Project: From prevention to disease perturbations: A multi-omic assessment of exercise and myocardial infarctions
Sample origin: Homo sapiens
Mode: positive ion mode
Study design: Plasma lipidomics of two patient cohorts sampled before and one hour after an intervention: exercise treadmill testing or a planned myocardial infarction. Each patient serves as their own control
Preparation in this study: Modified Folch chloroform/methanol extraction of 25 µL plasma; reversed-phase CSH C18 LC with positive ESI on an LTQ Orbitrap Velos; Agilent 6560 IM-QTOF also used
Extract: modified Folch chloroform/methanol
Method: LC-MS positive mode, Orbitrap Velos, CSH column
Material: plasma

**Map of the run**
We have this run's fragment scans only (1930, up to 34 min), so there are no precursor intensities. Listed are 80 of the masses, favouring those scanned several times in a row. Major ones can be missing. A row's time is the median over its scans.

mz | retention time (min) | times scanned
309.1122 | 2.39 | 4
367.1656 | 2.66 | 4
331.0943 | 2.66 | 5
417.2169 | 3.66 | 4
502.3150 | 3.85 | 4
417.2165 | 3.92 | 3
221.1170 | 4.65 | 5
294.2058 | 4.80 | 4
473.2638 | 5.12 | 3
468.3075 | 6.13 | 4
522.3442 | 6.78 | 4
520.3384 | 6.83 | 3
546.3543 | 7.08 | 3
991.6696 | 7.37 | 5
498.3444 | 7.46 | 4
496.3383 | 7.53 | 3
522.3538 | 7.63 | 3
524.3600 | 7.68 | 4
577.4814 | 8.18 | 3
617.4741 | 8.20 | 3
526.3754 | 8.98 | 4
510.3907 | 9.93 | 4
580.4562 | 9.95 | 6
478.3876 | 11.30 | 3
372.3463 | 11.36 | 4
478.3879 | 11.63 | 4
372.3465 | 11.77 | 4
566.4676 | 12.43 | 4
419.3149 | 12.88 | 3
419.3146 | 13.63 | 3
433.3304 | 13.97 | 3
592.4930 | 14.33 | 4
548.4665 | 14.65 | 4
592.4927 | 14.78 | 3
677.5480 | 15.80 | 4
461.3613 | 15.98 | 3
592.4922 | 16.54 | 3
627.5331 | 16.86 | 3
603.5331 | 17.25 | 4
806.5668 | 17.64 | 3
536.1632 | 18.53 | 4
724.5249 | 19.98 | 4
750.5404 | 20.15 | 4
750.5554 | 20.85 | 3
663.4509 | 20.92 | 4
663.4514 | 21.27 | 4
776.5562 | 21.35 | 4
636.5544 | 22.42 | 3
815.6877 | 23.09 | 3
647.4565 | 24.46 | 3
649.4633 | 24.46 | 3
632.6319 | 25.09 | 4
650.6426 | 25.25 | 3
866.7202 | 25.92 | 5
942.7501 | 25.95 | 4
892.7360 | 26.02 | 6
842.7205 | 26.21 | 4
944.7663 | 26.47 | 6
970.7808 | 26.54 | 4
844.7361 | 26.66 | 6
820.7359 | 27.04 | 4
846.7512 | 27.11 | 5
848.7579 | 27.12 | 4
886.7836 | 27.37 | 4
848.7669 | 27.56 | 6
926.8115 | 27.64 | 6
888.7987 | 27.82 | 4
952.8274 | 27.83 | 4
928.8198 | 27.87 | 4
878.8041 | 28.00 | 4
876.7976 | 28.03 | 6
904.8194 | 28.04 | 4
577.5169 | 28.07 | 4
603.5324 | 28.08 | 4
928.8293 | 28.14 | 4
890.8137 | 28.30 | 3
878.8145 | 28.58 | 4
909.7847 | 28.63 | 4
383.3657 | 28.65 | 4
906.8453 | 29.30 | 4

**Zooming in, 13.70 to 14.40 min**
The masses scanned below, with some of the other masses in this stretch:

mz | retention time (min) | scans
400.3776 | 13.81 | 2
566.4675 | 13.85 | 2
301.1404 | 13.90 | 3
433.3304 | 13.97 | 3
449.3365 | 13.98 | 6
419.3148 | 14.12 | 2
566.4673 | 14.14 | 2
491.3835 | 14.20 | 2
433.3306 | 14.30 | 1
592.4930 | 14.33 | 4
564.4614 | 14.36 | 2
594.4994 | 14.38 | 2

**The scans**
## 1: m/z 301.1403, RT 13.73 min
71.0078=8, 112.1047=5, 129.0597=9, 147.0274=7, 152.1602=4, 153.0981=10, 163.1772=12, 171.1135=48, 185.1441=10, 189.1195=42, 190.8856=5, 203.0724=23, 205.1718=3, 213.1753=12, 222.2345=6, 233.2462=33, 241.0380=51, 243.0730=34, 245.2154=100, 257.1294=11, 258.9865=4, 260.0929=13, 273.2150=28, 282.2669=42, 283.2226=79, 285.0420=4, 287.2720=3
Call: Best ion formula, uncertain: C16H22NaO4+.

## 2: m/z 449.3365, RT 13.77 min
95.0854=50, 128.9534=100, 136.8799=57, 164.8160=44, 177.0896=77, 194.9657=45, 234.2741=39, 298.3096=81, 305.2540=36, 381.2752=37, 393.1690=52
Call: Best ion formula, uncertain: C26H45N2O4+.

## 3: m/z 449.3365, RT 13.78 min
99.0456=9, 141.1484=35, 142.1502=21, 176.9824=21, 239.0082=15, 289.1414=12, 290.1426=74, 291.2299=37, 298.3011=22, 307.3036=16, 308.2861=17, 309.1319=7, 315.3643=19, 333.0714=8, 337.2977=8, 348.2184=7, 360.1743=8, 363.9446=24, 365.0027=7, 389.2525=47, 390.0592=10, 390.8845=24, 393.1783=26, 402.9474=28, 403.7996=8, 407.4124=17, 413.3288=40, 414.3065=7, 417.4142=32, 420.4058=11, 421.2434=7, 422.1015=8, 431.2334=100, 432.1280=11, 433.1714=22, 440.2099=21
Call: Best ion formula, uncertain: C26H45N2O4+. A better scan would help confirm this. Some main peaks are unassigned, so the spectrum may be mixed.

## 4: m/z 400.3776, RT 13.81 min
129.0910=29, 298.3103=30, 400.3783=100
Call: Best ion formula, uncertain: C24H50NO3+.
Assigned peaks: m/z 129.0910 C7H13O2+ | m/z 298.3103 C19H40NO+ | m/z 400.3783 C24H50NO3+ precursor

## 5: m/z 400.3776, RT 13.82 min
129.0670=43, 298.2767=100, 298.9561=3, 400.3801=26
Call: Best ion formula, uncertain: C24H50NO3+.

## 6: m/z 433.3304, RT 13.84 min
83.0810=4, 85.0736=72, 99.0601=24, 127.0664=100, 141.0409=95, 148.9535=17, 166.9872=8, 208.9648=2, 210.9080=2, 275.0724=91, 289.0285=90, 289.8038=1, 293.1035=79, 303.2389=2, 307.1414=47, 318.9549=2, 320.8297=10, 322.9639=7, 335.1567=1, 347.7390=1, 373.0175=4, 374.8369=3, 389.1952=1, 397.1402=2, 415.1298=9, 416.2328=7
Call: Best ion formula, uncertain: C27H45O4+. A better scan would help confirm this. Some main peaks are unassigned, so the spectrum may be mixed.

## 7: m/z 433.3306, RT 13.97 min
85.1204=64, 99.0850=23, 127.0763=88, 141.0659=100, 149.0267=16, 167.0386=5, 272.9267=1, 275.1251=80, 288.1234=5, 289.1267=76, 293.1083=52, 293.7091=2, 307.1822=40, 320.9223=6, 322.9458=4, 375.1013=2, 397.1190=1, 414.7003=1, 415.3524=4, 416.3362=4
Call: Best ion formula, uncertain: C27H45O4+. A better scan would help confirm this. Some main peaks are unassigned, so the spectrum may be mixed.

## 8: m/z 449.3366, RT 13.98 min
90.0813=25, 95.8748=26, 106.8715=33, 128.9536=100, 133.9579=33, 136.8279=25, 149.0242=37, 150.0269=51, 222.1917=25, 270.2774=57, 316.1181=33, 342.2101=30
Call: Best ion formula, uncertain: C26H45N2O4+. A better scan would help confirm this.

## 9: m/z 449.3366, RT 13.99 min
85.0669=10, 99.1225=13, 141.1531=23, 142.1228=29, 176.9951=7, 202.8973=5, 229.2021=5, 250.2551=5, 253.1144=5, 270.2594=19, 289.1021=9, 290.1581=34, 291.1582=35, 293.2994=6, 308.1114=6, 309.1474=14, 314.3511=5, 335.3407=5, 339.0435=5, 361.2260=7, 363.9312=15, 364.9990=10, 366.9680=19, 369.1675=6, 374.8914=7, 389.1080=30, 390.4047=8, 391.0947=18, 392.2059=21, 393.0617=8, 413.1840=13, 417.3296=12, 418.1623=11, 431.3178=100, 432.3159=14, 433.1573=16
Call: Best ion formula, uncertain: C26H45N2O4+. Some main peaks are unassigned, so the spectrum may be mixed.

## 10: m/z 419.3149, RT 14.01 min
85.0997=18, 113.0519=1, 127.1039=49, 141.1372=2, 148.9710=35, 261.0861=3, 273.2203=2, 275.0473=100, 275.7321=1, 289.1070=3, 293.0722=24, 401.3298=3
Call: Composition C26H43O4+; not identified further. A better scan would help confirm this. Some main peaks are unassigned, so the spectrum may be mixed.

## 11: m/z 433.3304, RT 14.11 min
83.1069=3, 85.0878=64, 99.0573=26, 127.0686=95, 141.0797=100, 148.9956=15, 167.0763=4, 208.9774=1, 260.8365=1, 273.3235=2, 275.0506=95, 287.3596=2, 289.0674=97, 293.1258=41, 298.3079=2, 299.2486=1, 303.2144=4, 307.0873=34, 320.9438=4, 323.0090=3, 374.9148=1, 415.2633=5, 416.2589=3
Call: Best ion formula, uncertain: C27H45O4+. A better scan would help confirm this. Some main peaks are unassigned, so the spectrum may be mixed.

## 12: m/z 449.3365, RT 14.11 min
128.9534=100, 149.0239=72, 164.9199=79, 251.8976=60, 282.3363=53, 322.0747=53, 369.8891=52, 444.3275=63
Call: Best ion formula, uncertain: C26H45N2O4+. A better scan would help confirm this.

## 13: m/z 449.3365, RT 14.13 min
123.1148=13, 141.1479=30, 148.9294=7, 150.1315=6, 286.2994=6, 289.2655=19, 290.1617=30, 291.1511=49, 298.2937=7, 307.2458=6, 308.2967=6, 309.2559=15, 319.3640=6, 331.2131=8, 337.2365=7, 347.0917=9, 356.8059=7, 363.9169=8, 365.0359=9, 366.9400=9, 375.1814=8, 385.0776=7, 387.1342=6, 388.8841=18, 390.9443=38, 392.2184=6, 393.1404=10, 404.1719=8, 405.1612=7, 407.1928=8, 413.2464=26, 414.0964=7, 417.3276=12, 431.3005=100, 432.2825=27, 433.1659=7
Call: Best ion formula, uncertain: C26H45N2O4+. A better scan would help confirm this.

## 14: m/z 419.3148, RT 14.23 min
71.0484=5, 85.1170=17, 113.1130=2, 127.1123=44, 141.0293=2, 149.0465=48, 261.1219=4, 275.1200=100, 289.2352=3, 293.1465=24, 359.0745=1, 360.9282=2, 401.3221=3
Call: Best ion formula, uncertain: C26H43O4+. A better scan would help confirm this. Some main peaks are unassigned, so the spectrum may be mixed.

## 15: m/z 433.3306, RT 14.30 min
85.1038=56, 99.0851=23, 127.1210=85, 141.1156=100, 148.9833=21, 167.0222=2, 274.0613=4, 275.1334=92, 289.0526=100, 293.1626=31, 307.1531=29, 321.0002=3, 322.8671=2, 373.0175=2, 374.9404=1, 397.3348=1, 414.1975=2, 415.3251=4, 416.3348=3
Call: Best ion formula, uncertain: C27H45O4+. A better scan would help confirm this. Some main peaks are unassigned, so the spectrum may be mixed.

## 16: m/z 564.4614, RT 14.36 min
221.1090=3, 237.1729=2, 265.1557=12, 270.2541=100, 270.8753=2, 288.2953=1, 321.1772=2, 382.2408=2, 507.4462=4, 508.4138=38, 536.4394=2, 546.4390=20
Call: Ranked ion formulas (unconfirmed): C34H62NO5+ 0.60.

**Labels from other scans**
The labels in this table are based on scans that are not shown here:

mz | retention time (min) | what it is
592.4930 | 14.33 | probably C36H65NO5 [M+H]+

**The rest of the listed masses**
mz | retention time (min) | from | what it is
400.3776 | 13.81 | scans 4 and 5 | tentatively C24H50NO3+
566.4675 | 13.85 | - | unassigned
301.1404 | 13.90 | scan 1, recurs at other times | tentatively C16H22NaO4+ (perhaps background, or a peak's tail)
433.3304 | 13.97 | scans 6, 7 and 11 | tentatively C27H45O4+ (the spectrum may be mixed)
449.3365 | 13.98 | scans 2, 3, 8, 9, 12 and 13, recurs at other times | tentatively C26H45N2O4+ (perhaps background, or a peak's tail)
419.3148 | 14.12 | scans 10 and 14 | probably C26H43O4+ (the spectrum may be mixed)
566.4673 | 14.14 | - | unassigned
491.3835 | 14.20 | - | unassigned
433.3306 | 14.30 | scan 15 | tentatively C27H45O4+ (the spectrum may be mixed)
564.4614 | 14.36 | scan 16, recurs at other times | unassigned (perhaps background, or a peak's tail)
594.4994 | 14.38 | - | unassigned